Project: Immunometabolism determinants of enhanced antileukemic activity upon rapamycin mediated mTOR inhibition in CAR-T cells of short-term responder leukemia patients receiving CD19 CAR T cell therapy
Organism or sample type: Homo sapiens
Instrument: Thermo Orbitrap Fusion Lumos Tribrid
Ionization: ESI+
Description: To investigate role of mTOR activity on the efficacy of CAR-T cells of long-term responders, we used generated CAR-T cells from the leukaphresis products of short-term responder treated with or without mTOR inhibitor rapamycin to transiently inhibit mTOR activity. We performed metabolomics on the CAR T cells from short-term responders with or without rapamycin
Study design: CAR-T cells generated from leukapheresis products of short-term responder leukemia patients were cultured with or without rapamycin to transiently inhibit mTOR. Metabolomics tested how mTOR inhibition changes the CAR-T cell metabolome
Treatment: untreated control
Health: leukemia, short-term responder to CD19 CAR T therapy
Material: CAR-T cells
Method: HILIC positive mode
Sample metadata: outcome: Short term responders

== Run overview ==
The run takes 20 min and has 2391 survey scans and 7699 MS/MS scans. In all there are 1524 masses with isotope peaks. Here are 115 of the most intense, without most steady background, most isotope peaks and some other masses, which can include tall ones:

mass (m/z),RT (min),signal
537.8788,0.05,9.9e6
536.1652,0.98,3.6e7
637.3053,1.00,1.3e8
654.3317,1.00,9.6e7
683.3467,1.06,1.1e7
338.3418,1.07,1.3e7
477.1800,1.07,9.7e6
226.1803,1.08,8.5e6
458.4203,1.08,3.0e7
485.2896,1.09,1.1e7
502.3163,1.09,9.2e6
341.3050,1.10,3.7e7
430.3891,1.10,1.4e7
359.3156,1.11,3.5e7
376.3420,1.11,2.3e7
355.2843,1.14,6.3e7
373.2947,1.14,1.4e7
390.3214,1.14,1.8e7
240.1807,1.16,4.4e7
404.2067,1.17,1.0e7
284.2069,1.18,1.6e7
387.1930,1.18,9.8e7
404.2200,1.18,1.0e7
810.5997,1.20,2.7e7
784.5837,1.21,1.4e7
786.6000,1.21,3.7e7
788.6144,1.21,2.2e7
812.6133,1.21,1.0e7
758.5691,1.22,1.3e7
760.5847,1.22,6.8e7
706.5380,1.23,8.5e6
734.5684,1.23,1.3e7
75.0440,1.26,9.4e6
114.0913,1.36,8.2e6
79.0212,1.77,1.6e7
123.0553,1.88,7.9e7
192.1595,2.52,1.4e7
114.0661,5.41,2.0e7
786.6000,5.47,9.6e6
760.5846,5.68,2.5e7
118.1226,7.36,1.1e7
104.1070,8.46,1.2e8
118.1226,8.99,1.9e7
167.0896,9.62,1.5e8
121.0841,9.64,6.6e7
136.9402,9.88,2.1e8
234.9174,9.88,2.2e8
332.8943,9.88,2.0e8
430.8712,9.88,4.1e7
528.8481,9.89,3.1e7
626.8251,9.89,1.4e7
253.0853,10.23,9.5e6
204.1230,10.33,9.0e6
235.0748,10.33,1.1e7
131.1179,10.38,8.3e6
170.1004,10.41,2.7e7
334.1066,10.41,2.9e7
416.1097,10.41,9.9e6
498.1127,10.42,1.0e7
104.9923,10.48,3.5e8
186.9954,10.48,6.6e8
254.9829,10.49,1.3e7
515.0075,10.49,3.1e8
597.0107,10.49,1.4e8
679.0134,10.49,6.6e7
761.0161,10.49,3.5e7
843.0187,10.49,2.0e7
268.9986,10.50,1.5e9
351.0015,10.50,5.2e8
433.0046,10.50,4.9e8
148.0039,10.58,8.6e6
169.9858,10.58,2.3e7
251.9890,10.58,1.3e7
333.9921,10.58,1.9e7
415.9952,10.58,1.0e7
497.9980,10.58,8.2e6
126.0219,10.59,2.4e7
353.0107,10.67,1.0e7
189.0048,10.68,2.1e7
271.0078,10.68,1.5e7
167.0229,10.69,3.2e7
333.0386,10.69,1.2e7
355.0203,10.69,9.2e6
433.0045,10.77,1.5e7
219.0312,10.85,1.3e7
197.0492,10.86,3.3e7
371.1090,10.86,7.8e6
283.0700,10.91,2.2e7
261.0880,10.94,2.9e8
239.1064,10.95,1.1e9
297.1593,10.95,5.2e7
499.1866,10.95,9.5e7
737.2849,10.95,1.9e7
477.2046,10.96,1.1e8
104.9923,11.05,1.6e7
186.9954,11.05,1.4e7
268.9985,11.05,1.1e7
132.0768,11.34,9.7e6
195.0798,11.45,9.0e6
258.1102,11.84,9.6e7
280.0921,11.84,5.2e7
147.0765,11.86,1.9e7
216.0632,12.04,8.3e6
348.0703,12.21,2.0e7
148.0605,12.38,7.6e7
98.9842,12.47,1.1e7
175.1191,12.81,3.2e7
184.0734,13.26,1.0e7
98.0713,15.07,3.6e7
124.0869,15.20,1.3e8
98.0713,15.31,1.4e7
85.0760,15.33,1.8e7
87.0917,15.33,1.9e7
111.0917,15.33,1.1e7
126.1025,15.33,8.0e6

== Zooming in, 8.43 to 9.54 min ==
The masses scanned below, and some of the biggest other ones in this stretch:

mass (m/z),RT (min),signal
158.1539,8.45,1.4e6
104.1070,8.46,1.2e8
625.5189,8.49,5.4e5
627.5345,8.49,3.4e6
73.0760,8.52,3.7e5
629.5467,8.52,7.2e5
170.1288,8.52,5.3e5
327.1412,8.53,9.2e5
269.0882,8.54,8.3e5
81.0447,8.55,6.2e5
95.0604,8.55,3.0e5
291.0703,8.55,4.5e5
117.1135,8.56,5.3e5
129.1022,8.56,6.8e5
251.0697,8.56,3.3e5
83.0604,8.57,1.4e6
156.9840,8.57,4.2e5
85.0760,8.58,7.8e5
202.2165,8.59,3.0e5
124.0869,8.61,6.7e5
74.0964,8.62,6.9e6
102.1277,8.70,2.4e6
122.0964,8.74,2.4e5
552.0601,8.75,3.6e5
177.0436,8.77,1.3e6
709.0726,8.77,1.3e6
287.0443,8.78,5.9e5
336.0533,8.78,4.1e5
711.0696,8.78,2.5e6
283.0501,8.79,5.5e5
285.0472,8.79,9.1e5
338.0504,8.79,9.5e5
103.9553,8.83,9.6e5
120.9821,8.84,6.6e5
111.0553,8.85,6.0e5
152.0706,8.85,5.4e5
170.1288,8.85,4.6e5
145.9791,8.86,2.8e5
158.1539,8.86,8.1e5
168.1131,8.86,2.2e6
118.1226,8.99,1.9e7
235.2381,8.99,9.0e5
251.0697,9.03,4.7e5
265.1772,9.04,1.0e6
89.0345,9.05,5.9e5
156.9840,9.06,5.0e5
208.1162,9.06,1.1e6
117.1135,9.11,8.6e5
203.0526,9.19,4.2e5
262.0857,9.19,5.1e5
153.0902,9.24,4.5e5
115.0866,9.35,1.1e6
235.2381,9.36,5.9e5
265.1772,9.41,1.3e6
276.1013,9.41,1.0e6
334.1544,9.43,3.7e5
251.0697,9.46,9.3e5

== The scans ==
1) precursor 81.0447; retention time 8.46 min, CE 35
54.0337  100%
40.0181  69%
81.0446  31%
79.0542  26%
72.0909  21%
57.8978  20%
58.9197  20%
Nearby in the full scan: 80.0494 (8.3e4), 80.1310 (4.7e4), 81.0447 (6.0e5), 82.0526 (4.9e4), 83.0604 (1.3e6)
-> The ion is C4H5N2+. This scan alone may not settle the call.
Peaks: 81.0446 = precursor | 54.0337 = C3H4N+ | 40.0181 = C2H2N+

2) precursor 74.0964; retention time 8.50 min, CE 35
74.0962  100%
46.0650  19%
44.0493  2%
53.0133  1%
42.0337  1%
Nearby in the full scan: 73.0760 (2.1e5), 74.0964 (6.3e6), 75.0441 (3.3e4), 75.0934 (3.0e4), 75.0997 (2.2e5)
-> The ion is C4H12N+. Likely class: Organonitrogen compounds. May be an in-source fragment.
Peaks: 74.0962 = precursor | 46.0650 = C2H8N+ | 44.0493 = C2H6N+

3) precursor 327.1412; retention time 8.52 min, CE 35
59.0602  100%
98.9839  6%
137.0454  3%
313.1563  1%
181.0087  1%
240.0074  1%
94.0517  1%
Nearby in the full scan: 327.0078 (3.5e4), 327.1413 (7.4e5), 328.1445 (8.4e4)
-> By mass alone: 59.0602 C2H7N2+. Candidate ion formulas, none certain: C12H19N6O5+ 0.22. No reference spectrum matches.

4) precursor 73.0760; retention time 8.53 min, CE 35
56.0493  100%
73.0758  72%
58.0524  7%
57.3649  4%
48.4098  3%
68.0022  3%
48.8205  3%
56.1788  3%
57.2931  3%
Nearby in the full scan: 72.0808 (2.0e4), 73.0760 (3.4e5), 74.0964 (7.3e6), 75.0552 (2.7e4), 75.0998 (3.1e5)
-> Likely formula C3H8N2 ([M+H]+, ion C3H9N2+).
Candidates for C3H8N2 [M+H]+, with the chance of each: 7% 1-(methylideneamino)ethanamine, C=NC(C)N | 6% 2-methylaziridin-2-amine, CC1(N)CN1 | 5% 2-iminopropan-1-amine, CC(=N)CN | 82% none of these
Peaks: 73.0758 = precursor | 56.0493 = C3H6N+

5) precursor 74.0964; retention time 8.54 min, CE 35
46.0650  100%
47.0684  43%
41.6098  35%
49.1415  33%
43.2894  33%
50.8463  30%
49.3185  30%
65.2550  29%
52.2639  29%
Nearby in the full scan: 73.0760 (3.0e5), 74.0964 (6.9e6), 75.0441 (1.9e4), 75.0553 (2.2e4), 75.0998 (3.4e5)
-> The ion is C4H12N+. May be an in-source fragment. Some main peaks are unassigned, so the spectrum may be mixed.

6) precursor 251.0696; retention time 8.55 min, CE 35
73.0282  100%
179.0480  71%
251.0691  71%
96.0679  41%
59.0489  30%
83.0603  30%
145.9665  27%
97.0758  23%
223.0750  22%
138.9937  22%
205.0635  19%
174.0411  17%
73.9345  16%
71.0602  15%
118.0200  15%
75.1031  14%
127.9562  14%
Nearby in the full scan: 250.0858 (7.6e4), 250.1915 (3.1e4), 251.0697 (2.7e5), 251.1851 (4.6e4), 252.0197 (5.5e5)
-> Mass differences fit CO to 223.0750, CH2O2 to 205.0635. Candidate ion formulas, none certain: C8H15N2O5S+ 0.88. Top candidate: [M+H]+ of C8H14N2O5S. Assuming C8H15N2O5S+: fragment formulas: 223.0750 C7H15N2O4S+, 205.0635 C7H13N2O3S+, 179.0480 C5H11N2O3S+, 97.0758 C5H9N2+, 83.0603 C4H7N2+, 73.0282 C3H5O2+, 71.0602 C3H7N2+, 59.0489 C3H7O+. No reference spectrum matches.

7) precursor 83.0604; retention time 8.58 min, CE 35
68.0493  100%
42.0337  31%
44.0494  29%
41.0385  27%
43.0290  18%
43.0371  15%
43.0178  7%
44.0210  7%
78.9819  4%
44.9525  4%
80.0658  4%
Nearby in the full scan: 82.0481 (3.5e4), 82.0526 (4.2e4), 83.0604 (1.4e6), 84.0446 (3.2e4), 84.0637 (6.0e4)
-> The ion is C4H7N2+.

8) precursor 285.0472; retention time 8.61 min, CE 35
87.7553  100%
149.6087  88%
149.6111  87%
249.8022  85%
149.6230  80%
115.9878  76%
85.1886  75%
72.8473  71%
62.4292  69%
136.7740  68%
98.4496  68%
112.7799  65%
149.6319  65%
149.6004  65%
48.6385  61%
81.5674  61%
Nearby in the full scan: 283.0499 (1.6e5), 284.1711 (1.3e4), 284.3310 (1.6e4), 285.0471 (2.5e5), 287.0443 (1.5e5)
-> Ion formula probably C10H13N4O2S2+. This scan alone may not settle the call. Some main peaks are unassigned, so the spectrum may be mixed.

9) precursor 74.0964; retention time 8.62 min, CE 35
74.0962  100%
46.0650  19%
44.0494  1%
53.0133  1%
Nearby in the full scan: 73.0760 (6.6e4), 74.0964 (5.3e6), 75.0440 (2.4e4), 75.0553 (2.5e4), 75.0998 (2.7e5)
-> The ion is C4H12N+. Likely class: Organonitrogen compounds. May be an in-source fragment.
Peaks: 74.0962 = precursor | 46.0650 = C2H8N+ | 44.0494 = C2H6N+

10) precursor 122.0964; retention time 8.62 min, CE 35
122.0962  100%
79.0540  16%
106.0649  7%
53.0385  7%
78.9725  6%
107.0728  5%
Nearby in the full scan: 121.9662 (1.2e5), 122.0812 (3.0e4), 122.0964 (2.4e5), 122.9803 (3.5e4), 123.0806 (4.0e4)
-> Likely formula C8H11N ([M+H]+, ion C8H12N+).
Candidates for C8H11N [M+H]+, with the chance of each: 31% 2,5-Xylidine, Cc1ccc(C)c(N)c1 | 11% 2,4,6-Trimethylpyridine, Cc1cc(C)nc(C)c1 | 11% 2,4-Dimethylaniline, Cc1ccc(N)c(C)c1 | 47% none of these
Peaks: 122.0962 = precursor | 107.0728 = C7H9N+• | 106.0649 = C7H8N+ | 79.0540 = C6H7+ | 53.0385 = C4H5+

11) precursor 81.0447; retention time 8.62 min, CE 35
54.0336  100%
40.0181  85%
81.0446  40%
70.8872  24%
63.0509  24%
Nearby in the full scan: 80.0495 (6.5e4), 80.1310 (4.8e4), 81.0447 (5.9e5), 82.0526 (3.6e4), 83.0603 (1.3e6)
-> The ion is C4H5N2+.
Peaks: 81.0446 = precursor | 54.0336 = C3H4N+ | 40.0181 = C2H2N+

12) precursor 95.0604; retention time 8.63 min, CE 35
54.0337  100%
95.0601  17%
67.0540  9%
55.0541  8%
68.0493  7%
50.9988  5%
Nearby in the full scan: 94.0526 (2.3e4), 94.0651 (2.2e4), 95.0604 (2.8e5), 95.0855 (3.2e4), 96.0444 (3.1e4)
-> The ion is C5H7N2+.
Peaks: 95.0601 = precursor | 68.0493 = C4H6N+ | 55.0541 = C4H7+ | 54.0337 = C3H4N+

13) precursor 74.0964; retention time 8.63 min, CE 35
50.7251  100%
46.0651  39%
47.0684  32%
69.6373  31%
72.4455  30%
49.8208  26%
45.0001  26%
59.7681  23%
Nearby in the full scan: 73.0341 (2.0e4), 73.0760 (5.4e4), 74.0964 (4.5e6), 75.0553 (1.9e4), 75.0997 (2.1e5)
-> The ion is C4H12N+. May be an in-source fragment. Some main peaks are unassigned, so the spectrum may be mixed.

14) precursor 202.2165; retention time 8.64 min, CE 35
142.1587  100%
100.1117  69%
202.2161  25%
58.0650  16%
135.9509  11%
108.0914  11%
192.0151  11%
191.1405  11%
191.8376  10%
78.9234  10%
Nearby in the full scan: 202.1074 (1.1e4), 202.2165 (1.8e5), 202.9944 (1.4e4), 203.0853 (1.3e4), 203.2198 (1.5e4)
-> The ion is C12H28NO+.
Peaks: 202.2161 = precursor | 142.1587 = C9H20N+ | 100.1117 = C6H14N+ | 58.0650 = C3H8N+

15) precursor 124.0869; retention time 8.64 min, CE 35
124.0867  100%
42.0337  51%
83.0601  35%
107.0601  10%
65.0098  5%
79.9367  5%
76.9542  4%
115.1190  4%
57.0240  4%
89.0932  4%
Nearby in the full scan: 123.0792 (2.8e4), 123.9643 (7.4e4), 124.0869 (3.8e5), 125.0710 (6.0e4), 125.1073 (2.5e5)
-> The ion is C6H10N3+.
Peaks: 124.0867 = precursor | 107.0601 = C6H7N2+ | 83.0601 = C4H7N2+ | 42.0337 = C2H4N+

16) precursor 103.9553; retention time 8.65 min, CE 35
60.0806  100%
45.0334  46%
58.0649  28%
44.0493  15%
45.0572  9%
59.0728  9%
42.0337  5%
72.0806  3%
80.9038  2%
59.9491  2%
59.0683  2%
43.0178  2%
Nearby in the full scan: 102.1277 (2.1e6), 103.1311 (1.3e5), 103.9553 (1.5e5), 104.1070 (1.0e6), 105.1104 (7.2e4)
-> Formula: undetermined. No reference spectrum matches. The spectrum may be mixed.

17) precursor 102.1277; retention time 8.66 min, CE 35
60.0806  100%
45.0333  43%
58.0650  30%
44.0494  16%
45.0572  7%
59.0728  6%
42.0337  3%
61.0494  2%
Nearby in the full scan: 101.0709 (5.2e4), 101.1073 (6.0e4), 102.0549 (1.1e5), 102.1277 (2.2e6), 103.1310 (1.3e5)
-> The ion is C6H16N+.
Peaks: 60.0806 = C3H10N+ | 58.0650 = C3H8N+ | 44.0494 = C2H6N+

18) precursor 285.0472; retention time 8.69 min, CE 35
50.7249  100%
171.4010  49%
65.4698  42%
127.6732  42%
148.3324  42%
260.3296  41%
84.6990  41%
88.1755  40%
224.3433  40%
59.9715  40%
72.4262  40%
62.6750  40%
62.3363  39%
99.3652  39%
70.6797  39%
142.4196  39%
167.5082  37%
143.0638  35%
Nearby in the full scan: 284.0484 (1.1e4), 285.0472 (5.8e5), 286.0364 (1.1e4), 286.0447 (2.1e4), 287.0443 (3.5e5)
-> Ion formula probably C10H13N4O2S2+. This scan alone may not settle the call. Some main peaks are unassigned, so the spectrum may be mixed.

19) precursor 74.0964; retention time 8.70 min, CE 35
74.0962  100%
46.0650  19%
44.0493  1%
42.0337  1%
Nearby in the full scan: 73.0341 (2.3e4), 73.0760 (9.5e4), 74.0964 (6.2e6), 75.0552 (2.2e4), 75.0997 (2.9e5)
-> The ion is C4H12N+. Likely class: Organonitrogen compounds. May be an in-source fragment.
Peaks: 74.0962 = precursor | 46.0650 = C2H8N+ | 44.0493 = C2H6N+

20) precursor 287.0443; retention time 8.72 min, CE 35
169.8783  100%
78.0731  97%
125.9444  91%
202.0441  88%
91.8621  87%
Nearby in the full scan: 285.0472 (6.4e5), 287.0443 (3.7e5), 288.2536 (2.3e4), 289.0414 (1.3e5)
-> Likely inorganic or metal-containing ion.

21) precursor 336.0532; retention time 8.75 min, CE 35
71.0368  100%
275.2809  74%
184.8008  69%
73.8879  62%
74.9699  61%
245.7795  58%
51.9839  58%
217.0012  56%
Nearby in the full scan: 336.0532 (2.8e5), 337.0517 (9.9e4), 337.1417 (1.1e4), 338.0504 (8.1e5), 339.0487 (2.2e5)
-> Likely inorganic or metal-containing ion.

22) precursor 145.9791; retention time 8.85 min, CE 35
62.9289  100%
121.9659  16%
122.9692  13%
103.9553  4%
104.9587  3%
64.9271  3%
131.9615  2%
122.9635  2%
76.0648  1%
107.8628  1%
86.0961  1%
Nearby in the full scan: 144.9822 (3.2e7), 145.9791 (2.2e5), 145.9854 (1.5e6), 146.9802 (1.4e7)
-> Likely inorganic or metal-containing ion. The spectrum may be mixed.

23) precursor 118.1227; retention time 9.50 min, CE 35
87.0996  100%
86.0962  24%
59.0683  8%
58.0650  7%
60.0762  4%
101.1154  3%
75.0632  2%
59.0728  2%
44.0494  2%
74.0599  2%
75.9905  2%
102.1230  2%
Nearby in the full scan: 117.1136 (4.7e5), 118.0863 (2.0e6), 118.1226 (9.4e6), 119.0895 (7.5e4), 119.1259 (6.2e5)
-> Ion formula probably C6H16NO+. Some main peaks are unassigned, so the spectrum may be mixed.

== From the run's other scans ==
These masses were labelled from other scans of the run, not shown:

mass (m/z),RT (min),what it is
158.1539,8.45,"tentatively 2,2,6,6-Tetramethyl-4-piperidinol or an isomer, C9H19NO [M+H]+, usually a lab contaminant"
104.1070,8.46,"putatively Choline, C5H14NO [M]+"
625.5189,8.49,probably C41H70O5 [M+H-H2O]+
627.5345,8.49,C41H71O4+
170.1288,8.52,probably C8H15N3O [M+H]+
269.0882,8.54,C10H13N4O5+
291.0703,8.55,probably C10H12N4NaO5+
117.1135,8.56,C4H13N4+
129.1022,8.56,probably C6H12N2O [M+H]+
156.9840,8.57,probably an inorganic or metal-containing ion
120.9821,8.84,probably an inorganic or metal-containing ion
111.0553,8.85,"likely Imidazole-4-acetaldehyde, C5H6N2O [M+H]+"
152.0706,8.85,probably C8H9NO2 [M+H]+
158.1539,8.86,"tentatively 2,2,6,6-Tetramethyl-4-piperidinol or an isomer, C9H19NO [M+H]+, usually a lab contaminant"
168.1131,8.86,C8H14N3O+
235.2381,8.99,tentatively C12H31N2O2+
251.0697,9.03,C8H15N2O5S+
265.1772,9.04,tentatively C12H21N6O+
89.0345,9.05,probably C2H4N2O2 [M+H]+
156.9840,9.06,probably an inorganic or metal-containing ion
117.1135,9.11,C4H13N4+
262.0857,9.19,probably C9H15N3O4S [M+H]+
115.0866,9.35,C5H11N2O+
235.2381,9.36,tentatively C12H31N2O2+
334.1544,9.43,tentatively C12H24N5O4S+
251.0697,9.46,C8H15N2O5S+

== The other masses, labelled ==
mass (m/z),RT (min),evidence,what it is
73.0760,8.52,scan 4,probably C3H8N2 [M+H]+
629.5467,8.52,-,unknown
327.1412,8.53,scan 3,unknown
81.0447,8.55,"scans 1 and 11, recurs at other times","probably C4H5N2+ (perhaps background, or a peak's tail)"
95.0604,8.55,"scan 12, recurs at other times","C5H7N2+ (perhaps background, or a peak's tail)"
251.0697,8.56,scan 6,unknown
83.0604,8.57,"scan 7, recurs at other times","probably C4H7N2+ (perhaps background, or a peak's tail)"
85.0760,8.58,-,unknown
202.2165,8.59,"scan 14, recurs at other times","C12H28NO+ (perhaps background, or a peak's tail)"
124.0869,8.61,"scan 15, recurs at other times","C6H10N3+ (perhaps background, or a peak's tail)"
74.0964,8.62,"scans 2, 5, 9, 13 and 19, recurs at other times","C4H12N+ (perhaps background, or a peak's tail)"
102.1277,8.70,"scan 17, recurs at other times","C6H16N+ (perhaps background, or a peak's tail)"
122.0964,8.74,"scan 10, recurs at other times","probably C8H11N [M+H]+ (perhaps background, or a peak's tail)"
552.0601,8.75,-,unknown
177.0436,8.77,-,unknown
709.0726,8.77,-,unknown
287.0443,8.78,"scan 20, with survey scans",probably an isotope peak of 285.0472
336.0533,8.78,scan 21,probably an inorganic or metal-containing ion
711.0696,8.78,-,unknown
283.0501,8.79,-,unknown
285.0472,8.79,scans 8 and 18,tentatively C10H13N4O2S2+ (the spectrum may be mixed)
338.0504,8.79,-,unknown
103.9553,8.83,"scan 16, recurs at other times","unknown (perhaps background, or a peak's tail)"
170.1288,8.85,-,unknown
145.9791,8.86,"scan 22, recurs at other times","probably an inorganic or metal-containing ion (perhaps background, or a peak's tail)"
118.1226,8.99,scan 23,tentatively C6H16NO+ (the spectrum may be mixed)
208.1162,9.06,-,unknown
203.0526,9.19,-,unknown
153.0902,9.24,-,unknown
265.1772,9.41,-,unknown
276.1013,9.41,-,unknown